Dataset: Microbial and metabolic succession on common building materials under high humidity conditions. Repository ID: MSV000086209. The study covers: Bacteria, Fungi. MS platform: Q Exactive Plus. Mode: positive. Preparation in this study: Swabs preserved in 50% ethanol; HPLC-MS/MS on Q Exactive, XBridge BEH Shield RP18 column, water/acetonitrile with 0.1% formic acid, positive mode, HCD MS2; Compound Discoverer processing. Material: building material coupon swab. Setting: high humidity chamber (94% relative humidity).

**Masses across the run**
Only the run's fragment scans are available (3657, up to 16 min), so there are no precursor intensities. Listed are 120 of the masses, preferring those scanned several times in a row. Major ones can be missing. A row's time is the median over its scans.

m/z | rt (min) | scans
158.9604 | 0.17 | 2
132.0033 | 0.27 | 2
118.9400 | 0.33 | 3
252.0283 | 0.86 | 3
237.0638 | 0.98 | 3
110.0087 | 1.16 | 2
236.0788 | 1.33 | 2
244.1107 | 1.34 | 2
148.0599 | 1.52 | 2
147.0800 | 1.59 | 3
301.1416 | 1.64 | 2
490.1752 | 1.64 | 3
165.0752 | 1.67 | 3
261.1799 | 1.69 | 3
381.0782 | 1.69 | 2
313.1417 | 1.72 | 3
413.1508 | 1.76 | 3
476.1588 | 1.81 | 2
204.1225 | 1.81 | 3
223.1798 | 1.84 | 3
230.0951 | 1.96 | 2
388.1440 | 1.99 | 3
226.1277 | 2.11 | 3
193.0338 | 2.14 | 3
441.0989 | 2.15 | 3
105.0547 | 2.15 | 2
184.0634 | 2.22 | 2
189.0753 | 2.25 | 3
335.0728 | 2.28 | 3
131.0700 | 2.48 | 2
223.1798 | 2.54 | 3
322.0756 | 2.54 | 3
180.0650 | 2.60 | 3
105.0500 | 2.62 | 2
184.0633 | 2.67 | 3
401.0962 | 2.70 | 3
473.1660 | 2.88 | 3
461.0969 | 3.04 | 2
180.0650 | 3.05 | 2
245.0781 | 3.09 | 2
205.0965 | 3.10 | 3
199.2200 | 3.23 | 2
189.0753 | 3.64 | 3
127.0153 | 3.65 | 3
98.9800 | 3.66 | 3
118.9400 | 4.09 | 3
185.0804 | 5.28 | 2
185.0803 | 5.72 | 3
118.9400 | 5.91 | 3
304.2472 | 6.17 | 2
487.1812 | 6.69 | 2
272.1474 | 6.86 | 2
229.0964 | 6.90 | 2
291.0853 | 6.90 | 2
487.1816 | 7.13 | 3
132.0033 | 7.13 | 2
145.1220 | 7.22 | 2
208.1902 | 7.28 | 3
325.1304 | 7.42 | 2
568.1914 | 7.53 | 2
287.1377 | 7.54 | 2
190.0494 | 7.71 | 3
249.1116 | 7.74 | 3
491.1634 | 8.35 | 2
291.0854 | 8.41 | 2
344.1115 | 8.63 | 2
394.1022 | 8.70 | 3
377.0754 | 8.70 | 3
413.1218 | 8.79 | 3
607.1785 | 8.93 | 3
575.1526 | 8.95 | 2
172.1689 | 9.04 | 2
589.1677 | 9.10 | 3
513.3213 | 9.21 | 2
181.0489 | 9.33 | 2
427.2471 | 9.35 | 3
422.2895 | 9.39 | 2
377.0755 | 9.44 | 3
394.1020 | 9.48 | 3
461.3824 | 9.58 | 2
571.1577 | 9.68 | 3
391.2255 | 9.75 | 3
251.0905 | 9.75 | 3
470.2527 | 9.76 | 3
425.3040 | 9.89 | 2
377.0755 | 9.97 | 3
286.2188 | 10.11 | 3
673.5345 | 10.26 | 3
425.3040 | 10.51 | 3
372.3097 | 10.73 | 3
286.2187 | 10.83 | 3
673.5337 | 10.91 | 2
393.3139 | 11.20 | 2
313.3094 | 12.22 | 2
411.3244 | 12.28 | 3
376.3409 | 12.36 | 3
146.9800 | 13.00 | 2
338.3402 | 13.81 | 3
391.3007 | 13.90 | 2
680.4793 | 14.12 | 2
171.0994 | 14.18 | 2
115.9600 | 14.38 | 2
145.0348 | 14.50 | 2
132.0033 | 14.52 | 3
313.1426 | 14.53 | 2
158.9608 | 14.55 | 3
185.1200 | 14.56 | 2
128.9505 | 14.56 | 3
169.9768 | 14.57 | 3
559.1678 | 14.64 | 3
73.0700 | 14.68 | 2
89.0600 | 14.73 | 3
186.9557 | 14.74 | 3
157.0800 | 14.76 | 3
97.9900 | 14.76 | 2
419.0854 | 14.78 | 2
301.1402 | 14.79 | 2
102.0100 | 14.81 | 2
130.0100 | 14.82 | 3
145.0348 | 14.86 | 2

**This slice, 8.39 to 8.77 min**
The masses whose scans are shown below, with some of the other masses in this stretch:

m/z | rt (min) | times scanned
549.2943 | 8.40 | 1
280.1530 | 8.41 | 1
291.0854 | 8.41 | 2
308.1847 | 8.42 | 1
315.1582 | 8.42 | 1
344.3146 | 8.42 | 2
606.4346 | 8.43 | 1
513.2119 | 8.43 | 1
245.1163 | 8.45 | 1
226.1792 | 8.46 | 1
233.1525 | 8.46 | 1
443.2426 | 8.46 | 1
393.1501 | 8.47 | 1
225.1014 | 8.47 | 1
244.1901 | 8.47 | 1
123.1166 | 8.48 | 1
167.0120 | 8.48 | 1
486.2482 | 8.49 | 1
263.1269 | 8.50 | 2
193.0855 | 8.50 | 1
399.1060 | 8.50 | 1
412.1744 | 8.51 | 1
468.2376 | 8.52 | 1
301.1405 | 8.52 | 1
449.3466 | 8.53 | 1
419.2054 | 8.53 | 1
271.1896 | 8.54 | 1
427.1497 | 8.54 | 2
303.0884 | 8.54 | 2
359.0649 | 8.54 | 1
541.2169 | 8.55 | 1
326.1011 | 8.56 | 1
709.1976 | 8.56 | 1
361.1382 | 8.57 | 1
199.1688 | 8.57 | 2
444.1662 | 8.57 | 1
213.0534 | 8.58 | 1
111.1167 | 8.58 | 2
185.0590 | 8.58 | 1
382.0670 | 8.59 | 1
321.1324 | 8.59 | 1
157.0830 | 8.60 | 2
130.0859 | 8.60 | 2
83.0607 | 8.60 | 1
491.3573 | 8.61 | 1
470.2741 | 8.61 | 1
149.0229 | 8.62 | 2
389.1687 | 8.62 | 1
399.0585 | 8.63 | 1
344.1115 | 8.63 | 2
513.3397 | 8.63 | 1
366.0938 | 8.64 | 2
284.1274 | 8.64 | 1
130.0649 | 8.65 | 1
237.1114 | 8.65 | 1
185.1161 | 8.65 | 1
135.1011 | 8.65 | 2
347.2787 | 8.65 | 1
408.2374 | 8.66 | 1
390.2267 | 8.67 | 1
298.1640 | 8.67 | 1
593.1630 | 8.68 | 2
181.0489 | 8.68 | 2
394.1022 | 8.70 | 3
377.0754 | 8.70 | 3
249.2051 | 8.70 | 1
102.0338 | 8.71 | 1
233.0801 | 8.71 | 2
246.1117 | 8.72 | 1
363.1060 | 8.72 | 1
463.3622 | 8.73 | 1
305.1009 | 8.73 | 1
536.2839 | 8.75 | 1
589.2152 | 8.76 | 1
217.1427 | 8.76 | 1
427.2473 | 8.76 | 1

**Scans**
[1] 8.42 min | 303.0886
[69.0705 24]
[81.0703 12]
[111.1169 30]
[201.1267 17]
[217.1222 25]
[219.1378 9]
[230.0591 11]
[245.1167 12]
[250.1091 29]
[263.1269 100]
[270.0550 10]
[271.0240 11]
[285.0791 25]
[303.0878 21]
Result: The ion is C16H16ClN2O2+. This scan alone may not settle the call. Much of the strong signal is not assigned to this ion.

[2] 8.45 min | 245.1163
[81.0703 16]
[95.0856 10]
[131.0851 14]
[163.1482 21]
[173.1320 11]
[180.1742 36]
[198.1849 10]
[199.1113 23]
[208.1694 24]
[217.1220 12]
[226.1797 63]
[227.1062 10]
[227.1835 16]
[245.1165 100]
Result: The ion is C15H17O3+.

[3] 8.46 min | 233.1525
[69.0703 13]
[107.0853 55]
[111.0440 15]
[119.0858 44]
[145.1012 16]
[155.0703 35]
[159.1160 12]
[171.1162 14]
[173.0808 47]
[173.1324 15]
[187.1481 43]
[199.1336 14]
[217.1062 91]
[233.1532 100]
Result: The ion is C15H21O2+.
Fragment ions:
233.1532 = C15H21O2+ (precursor)
187.1481 = C14H19+ (loss of CH2O2)
173.1324 = C13H17+ (loss of C2H4O2)
171.1162 = C13H15+ (loss of C2H6O2)
159.1160 = C12H15+ (loss of C3H6O2)
145.1012 = C11H13+ (loss of C4H8O2)
119.0858 = C9H11+
111.0440 = C6H7O2+
107.0853 = C8H11+
69.0703 = C5H9+

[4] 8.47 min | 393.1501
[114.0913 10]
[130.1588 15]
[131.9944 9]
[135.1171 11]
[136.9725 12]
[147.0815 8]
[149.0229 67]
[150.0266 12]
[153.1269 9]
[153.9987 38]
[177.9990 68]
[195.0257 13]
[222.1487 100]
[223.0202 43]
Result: Low-mass fragments fit 135.1171 C10H15+, 130.1588 C8H20N+, 114.0913 C6H12NO+. Ranked ion formulas (unconfirmed): C16H29N2O5S2+, score 0.31.

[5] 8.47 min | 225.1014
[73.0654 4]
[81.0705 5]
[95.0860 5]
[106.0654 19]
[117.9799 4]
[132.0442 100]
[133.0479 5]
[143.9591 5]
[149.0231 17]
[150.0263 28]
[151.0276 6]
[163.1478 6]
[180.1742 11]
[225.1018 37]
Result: The ion is C14H13N2O+.
Fragment ions:
225.1018 = C14H13N2O+ (precursor)
132.0442 = C8H6NO+ (loss of C6H7N)
106.0654 = C7H8N+
81.0705 = C6H9+

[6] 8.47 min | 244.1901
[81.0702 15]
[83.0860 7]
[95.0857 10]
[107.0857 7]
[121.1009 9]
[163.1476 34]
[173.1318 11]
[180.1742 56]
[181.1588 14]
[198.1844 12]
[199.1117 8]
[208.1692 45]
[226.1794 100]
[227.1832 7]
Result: Likely formula C13H25NO3 ([M+H]+, ion C13H26NO3+).
Possible structures for C13H25NO3 [M+H]+ (probability):
13-amino-13-oxotridecanoic acid, NC(=O)CCCCCCCCCCCC(=O)O (in silico), p=21%
not listed, p=79%
Fragment ions:
226.1794 = C13H24NO2+ (loss of H2O)
208.1692 = C13H22NO+ (loss of 2 H2O)
198.1844 = C12H24NO+ (loss of CH2O2)
181.1588 = C12H21O+ (loss of CH5NO2)
180.1742 = C12H22N+ (loss of CH2O2 + H2O)
173.1318 = C13H17+
163.1476 = C12H19+
121.1009 = C9H13+
107.0857 = C8H11+
95.0857 = C7H11+
83.0860 = C6H11+
81.0702 = C6H9+

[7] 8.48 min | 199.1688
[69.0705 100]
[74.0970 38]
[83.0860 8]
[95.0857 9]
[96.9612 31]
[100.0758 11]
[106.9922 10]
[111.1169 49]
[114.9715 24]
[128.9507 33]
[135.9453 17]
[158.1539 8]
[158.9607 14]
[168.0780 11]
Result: The ion is C12H23O2+. This scan alone may not settle the call.

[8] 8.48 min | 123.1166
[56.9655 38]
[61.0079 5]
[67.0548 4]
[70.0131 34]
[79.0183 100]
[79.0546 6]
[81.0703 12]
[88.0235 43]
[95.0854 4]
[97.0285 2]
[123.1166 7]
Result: Tentative composition C9H15+. Much of the strong signal is not assigned to this ion.

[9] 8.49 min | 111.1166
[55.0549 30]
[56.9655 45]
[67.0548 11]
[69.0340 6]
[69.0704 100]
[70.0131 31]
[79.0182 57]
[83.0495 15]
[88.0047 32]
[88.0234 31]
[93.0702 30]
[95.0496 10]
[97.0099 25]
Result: The ion is C8H15+. This scan alone may not settle the call.

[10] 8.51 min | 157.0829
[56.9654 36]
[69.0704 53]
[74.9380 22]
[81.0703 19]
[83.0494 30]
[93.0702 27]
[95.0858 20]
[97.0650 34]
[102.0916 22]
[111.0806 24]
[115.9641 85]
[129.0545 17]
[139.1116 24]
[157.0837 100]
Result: Tentative composition C6H14NaO3+. Another ion of the same compound would help confirm this. Much of the strong signal is not assigned to this ion.

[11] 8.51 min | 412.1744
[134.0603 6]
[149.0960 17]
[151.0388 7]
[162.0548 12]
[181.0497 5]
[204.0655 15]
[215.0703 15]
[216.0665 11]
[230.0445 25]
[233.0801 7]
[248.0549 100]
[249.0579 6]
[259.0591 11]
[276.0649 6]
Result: Likely formula C23H25NO6 ([M+H]+, ion C23H26NO6+).
Fragment ions:
259.0591 = C14H11O5+
248.0549 = C12H10NO5+
233.0801 = C13H13O4+
230.0445 = C12H8NO4+
215.0703 = C13H11O3+
204.0655 = C11H10NO3+
181.0497 = C9H9O4+
162.0548 = C9H8NO2+
151.0388 = C8H7O3+
149.0960 = C10H13O+
134.0603 = C8H8NO+

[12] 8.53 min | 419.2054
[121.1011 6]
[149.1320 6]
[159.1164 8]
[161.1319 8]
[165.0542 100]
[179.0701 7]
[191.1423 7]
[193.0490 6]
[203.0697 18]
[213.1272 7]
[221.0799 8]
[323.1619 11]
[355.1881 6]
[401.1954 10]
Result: Tentative composition C23H31O7+.
Fragment ions:
401.1954 = C23H29O6+ (loss of H2O)
221.0799 = C12H13O4+
213.1272 = C15H17O+
203.0697 = C12H11O3+
193.0490 = C10H9O4+
191.1423 = C13H19O+
179.0701 = C10H11O3+
165.0542 = C9H9O3+
161.1319 = C12H17+
159.1164 = C12H15+
149.1320 = C11H17+
121.1011 = C9H13+

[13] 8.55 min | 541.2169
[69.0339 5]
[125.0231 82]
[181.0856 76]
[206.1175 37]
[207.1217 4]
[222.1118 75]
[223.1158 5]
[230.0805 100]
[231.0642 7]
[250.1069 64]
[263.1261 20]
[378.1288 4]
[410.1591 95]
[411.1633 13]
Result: The ion is C28H33N2O9+.
Fragment ions:
410.1591 = C23H24NO6+
250.1069 = C13H16NO4+
231.0642 = C13H11O4+
230.0805 = C13H12NO3+
222.1118 = C12H16NO3+
206.1175 = C12H16NO2+
181.0856 = C10H13O3+
125.0231 = C6H5O3+
69.0339 = C4H5O+

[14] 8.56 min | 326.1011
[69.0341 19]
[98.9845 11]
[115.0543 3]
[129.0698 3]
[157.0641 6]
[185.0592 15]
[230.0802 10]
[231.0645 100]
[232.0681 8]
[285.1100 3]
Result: Tentative composition C18H16NO5+.
Possible structures (probability):
Pestalamide A, CC(CC(=O)NC(=O)c1coc(Cc2ccccc2)cc1=O)C(=O)O as [M+H-H2O]+, p=12%
O=C1CCC(O)=C1NC(=O)c1coc(Cc2ccccc2)cc1=O as [M+H]+ (in silico), p=7%
not listed, p=81%
Fragment ions:
231.0645 = C13H11O4+ (loss of C5H5NO)
230.0802 = C13H12NO3+ (loss of C5H4O2)
185.0592 = C12H9O2+
157.0641 = C11H9O+
69.0341 = C4H5O+

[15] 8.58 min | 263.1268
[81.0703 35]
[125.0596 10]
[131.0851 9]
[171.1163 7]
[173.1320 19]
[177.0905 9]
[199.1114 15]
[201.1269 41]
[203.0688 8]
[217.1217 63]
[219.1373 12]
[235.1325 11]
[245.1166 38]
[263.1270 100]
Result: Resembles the [M+H]+ spectrum of 8,9-epoxy-14-oxo-germacra-1,10E,4,5Z,7,11-trienolide (C=C1C(=O)OC2C=C(C)CCC=C(C=O)C3OC3C12, m/z 261.1121); the precursor differs by +H2. That gives C15H18O4 ([M+H]+). The scaffold is a hypothesis.
Fragment ions:
263.1270 = C15H19O4+ (precursor)
245.1166 = C15H17O3+ (loss of H2O)
235.1325 = C14H19O3+ (loss of CO)
217.1217 = C14H17O2+ (loss of CH2O2)
201.1269 = C14H17O+ (loss of CH2O3)
199.1114 = C14H15O+ (loss of CH2O2 + H2O)
173.1320 = C13H17+ (loss of C2H2O4)
171.1163 = C13H15+ (loss of C2H4O4)
131.0851 = C10H11+
81.0703 = C6H9+

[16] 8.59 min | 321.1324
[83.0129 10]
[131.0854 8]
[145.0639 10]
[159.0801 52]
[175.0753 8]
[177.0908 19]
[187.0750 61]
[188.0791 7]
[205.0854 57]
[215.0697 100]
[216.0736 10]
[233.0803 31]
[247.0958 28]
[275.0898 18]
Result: Likely formula C17H20O6 ([M+H]+, ion C17H21O6+).
Possible structures for C17H20O6 [M+H]+ (probability):
CCOC(=O)CCCCC1=CC2=CC(=O)C(C)(O)C(=O)C2=CO1, p=7%
CCCC(=O)OC1(C)C(=O)C=C2C=C(CCCO)OC=C2C1=O, p=6%
not listed, p=87%
Fragment ions:
275.0898 = C15H15O5+ (loss of C2H6O)
247.0958 = C14H15O4+ (loss of C3H6O2)
233.0803 = C13H13O4+ (loss of C4H8O2)
215.0697 = C13H11O3+
205.0854 = C12H13O3+
187.0750 = C12H11O2+
177.0908 = C11H13O2+
175.0753 = C11H11O2+
159.0801 = C11H11O+
145.0639 = C10H9O+
131.0854 = C10H11+
83.0129 = C4H3O2+

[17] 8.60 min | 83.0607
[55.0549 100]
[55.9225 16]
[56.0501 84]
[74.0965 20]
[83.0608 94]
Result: Likely formula C4H6N2 ([M+H]+, ion C4H7N2+).

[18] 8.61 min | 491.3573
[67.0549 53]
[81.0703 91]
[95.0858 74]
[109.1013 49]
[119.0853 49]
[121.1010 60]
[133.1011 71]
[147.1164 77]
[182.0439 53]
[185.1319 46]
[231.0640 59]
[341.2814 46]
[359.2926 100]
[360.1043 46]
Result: Ranked ion formulas (unconfirmed): C26H51O8+, score 0.56; C27H47N4O4+, score 0.11. Top candidate: [M+H]+ of C26H50O8. If C26H51O8+: fragment formulas: 359.2926 C24H39O2+, 185.1319 C14H17+, 147.1164 C11H15+, 133.1011 C10H13+, 121.1010 C9H13+, 119.0853 C9H11+, 109.1013 C8H13+, 95.0858 C7H11+, 81.0703 C6H9+, 67.0549 C5H7+.

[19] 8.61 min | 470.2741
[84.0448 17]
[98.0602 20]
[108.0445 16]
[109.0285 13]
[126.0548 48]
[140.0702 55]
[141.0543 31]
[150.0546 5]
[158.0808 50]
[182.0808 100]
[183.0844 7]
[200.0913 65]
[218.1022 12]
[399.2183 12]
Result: Ranked ion formulas (unconfirmed): C24H40NO8+, score 0.79. If C24H40NO8+: fragment formulas: 399.2183 C24H31O5+, 218.1022 C9H16NO5+, 200.0913 C9H14NO4+, 182.0808 C9H12NO3+, 158.0808 C7H12NO3+, 150.0546 C8H8NO2+, 141.0543 C7H9O3+, 109.0285 C6H5O2+.

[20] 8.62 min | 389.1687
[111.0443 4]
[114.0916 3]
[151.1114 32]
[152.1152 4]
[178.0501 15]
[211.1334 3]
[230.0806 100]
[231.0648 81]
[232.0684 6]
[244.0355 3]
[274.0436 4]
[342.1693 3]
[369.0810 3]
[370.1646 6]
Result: Likely formula C20H24N2O6 ([M+H]+, ion C20H25N2O6+).
Fragment ions:
231.0648 = C13H11O4+
230.0806 = C13H12NO3+
178.0501 = C9H8NO3+
151.1114 = C10H15O+
111.0443 = C6H7O2+

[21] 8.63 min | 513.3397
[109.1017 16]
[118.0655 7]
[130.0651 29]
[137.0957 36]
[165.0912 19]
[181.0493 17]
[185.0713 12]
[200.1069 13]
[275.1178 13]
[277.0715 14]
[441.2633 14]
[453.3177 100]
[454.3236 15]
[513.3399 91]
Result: Low-mass fragments fit 130.0651 C9H8N+, 118.0655 C8H8N+, 109.1017 C8H13+. Commonly read as 130.0651 (indole methylene), though other structures fit.

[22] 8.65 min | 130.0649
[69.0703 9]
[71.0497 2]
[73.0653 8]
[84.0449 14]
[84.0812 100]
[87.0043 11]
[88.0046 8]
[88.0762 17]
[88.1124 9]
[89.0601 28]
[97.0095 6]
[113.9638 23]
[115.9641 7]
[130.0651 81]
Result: Tentative composition C9H8N+. This spectrum alone may not be enough to confirm it. Much of the strong signal is not assigned to this ion.

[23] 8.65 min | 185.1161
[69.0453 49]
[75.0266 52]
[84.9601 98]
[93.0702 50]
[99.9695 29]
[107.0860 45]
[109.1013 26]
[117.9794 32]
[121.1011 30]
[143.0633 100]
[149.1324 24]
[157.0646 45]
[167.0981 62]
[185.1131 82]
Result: Neutral losses: CH2O2 + H2O to 121.1011. Low-mass fragments fit 121.1011 C9H13+, 109.1013 C8H13+, 107.0860 C8H11+, 93.0702 C7H9+.

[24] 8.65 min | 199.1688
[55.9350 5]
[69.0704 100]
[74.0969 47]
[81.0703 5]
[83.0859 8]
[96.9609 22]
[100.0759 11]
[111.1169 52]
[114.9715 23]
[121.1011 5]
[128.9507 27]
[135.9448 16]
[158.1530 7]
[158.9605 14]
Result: The ion is C12H23O2+. This scan alone may not settle the call.

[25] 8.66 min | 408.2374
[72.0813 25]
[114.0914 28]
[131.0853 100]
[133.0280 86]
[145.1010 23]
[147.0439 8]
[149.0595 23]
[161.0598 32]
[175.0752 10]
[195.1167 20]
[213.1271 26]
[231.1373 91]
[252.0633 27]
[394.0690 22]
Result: C22H33NO6, [M+H]+: Berkedrimane B or an isomer (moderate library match). CC(=O)NC(C(=O)OC1CCC(C)(C)C2CC=C3C(=O)OCC3(O)C12C)C(C)C.
Fragment ions:
231.1373 = C15H19O2+
213.1271 = C15H17O+
195.1167 = C15H15+
175.0752 = C11H11O2+
161.0598 = C10H9O2+
149.0595 = C9H9O2+
147.0439 = C9H7O2+
145.1010 = C11H13+
133.0280 = C8H5O2+
131.0853 = C10H11+
114.0914 = C6H12NO+
72.0813 = C4H10N+

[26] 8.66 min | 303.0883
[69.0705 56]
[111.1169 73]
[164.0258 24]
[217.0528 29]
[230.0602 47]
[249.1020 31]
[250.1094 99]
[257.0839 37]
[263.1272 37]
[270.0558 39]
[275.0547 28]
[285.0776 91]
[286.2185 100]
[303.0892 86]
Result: Likely formula C16H15ClN2O2 ([M+H]+, ion C16H16ClN2O2+).
Possible structures for C16H15ClN2O2 [M+H]+ (probability):
8-Chlororugulovasine A, CNC1Cc2c[nH]c3c(Cl)ccc(c23)C12C=C(C)C(=O)O2, p=30%
not listed, p=70%
Fragment ions:
303.0892 = C16H16ClN2O2+ (precursor)
285.0776 = C16H14ClN2O+ (loss of H2O)
270.0558 = C15H11ClN2O+•
257.0839 = C15H14ClN2+ (loss of CH2O2)
250.1094 = C16H14N2O+•
249.1020 = C16H13N2O+
230.0602 = C13H11ClN2+•
217.0528 = C12H10ClN2+ (loss of C4H6O2)
164.0258 = C9H7ClN+
69.0705 = C5H9+

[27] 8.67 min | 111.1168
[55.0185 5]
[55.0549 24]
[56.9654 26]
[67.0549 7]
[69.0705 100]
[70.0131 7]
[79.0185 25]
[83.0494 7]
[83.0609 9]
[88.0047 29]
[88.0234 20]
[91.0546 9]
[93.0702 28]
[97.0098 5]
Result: The ion is C8H15+. This scan alone may not settle the call.

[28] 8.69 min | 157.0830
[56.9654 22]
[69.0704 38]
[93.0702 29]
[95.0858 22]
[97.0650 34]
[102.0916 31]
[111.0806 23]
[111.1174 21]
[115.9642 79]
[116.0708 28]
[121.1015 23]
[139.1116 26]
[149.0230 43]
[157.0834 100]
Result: The ion is C6H14NaO3+. Another ion of the same compound would help confirm this. Much of the strong signal is not assigned to this ion.

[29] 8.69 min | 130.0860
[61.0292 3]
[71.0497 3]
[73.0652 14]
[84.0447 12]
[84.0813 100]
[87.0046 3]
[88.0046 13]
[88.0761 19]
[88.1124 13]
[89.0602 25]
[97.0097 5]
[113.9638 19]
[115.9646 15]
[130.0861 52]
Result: Likely formula C6H11NO2 ([M+H]+, ion C6H12NO2+).
Possible structures for C6H11NO2 [M+H]+ (probability):
Pipecolic acid, O=C(O)C1CCCCN1, p=19%
cycloleucine, NC1(C(=O)O)CCCC1, p=7%
N-Methyl-L-proline, CN1CCCC1C(=O)O, p=4%
2-iminohexanoic acid, CCCCC(=N)C(=O)O, p=4%
not listed, p=66%
Fragment ions:
130.0861 = C6H12NO2+ (precursor)
89.0602 = C4H9O2+ (loss of C2H3N)
88.0761 = C4H10NO+ (loss of C2H2O)
84.0813 = C5H10N+ (loss of CH2O2)
84.0447 = C4H6NO+ (loss of C2H6O)
73.0652 = C4H9O+ (loss of C2H3NO)

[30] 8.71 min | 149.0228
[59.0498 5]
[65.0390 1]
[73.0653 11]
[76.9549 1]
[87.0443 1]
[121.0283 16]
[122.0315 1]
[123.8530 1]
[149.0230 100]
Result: The ion is C8H5O3+. May be an in-source fragment.
Fragment ions:
149.0230 = C8H5O3+ (precursor)
121.0283 = C7H5O2+ (loss of CO)
65.0390 = C5H5+ (loss of C3O3)

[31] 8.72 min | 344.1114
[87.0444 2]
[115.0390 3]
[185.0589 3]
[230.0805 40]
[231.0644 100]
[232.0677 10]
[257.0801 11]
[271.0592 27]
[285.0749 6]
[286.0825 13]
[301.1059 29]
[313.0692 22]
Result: The ion is C18H18NO6+.
Possible structures for C18H17NO6 [M+H]+ (probability):
Pestalamide A, CC(CC(=O)NC(=O)c1coc(Cc2ccccc2)cc1=O)C(=O)O, p=21%
not listed, p=79%
Fragment ions:
313.0692 = C17H13O6+ (loss of CH5N)
301.1059 = C17H17O5+ (loss of HNCO)
286.0825 = C16H14O5+•
285.0749 = C16H13O5+ (loss of C2H5NO)
271.0592 = C15H11O5+ (loss of C3H7NO)
257.0801 = C15H13O4+ (loss of C3H5NO2)
231.0644 = C13H11O4+
230.0805 = C13H12NO3+

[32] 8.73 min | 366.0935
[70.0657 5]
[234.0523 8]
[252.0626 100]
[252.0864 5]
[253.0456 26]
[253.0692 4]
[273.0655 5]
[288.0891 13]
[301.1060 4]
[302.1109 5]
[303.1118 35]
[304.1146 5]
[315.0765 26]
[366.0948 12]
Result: Likely formula C18H17NO6 ([M+Na]+, ion C18H17NNaO6+). Another ion of the same compound would help confirm this.
Fragment ions:
366.0948 = C18H17NNaO6+ (precursor)
252.0864 = C12H14NO5+
252.0626 = C13H11NNaO3+
234.0523 = C13H9NNaO2+
70.0657 = C4H8N+

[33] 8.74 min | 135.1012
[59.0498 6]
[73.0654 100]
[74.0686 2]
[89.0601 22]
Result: [M+H]+ of C6H14O3, probably 2-(2-Ethoxyethoxy)ethanol, CCOCCOCCO. Class: Organooxygen compounds.
Possible structures for C6H14O3 [M+H]+ (probability):
2-(2-Ethoxyethoxy)ethanol, CCOCCOCCO, p=80%
not listed, p=20%
Fragment ions:
89.0601 = C4H9O2+ (loss of C2H6O)
73.0654 = C4H9O+ (loss of C2H6O2)
59.0498 = C3H7O+ (loss of C3H8O2)

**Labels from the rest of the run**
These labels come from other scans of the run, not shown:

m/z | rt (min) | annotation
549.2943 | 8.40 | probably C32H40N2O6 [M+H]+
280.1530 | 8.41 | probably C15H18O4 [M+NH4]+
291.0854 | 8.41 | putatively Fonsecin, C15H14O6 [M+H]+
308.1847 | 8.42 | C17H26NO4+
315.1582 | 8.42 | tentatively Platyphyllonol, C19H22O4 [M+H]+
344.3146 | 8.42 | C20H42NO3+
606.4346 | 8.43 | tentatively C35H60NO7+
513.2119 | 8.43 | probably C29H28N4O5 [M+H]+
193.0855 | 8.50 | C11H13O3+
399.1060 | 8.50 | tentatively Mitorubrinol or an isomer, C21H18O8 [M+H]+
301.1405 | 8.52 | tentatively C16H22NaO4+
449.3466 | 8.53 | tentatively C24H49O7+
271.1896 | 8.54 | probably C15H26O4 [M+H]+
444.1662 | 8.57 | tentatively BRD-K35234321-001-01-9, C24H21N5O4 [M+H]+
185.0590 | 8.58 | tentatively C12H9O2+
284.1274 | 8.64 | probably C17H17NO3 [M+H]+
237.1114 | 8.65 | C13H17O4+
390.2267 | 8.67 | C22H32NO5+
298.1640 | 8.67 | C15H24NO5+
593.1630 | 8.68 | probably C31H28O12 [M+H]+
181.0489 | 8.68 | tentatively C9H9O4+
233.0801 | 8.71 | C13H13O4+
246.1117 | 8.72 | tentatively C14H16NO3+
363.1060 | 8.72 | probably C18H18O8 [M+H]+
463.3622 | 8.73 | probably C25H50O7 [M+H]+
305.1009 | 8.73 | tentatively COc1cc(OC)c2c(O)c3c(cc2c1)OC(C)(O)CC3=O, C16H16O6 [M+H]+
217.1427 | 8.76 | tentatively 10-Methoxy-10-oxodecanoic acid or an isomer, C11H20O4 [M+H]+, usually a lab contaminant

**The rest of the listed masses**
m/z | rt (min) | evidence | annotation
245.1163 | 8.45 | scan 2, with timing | probably [M+H-H2O]+ of the molecule that gives 263.1269 (C15H18O4)
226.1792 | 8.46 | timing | probably [M+H-H2O]+ of the molecule that gives 244.1901 (C13H25NO3)
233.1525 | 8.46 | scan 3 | C15H21O2+
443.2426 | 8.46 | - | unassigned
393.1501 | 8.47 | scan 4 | unassigned
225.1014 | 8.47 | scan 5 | C14H13N2O+
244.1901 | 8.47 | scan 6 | probably C13H25NO3 [M+H]+
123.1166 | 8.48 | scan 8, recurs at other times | tentatively C9H15+ (the spectrum may be mixed) (perhaps background, or a peak's tail)
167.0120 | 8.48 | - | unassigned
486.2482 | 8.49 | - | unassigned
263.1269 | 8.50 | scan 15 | probably C15H18O4 [M+H]+
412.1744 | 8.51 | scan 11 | probably C23H25NO6 [M+H]+
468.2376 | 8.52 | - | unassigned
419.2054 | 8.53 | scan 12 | tentatively C23H31O7+
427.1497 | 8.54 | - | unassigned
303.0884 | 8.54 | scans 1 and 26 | probably C16H15ClN2O2 [M+H]+
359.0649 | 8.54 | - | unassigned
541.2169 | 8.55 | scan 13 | C28H33N2O9+
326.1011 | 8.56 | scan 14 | tentatively C18H16NO5+
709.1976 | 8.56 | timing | probably [2M+Na]+ of the molecule that gives 366.0938 (C18H17NO6)
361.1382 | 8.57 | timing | probably [M+NH4]+ of the molecule that gives 366.0938 (C18H17NO6)
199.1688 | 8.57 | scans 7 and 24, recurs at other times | probably C12H23O2+ (perhaps background, or a peak's tail)
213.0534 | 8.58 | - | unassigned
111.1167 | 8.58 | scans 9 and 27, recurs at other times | probably C8H15+ (perhaps background, or a peak's tail)
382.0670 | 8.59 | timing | probably [M+K]+ of the molecule that gives 366.0938 (C18H17NO6)
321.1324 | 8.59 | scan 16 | probably C17H20O6 [M+H]+
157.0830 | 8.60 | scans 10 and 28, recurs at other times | tentatively C6H14NaO3+ (the spectrum may be mixed) (perhaps background, or a peak's tail)
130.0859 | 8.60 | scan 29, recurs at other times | probably C6H11NO2 [M+H]+ (perhaps background, or a peak's tail)
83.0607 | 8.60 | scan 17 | probably C4H6N2 [M+H]+
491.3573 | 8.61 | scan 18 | unassigned
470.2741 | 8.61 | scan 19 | unassigned
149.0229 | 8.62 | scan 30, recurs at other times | C8H5O3+ (perhaps background, or a peak's tail)
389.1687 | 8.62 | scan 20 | probably C20H24N2O6 [M+H]+
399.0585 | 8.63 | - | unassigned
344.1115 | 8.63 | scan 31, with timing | probably [M+H]+ of the molecule that gives 366.0938 (C18H17NO6)
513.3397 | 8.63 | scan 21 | unassigned
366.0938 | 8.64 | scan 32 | probably C18H17NO6 [M+Na]+
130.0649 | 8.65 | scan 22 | tentatively C9H8N+ (the spectrum may be mixed)
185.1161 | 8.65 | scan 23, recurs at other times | unassigned (perhaps background, or a peak's tail)
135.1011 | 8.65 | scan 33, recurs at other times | likely 2-(2-Ethoxyethoxy)ethanol, C6H14O3 [M+H]+, usually a lab contaminant (perhaps background, or a peak's tail)
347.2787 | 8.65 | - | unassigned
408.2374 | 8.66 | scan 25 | tentatively Berkedrimane B or an isomer, C22H33NO6 [M+H]+
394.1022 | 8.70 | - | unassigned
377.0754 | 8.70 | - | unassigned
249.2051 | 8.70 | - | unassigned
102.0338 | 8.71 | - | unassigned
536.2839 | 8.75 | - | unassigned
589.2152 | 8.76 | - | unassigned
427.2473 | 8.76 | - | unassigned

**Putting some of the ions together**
- At 8.47 min, 2 masses probably come from one molecule, C13H25NO3: 244.1901 [M+H]+ and 226.1792 [M+H-H2O]+.
- At 8.50 min, 2 masses probably come from one molecule, C15H18O4: 263.1269 [M+H]+ and 245.1163 [M+H-H2O]+.
- At 8.64 min, 5 masses probably come from one molecule, C18H17NO6: 366.0938 [M+Na]+, 344.1115 [M+H]+, 361.1382 [M+NH4]+, 382.0670 [M+K]+ and 709.1976 [2M+Na]+.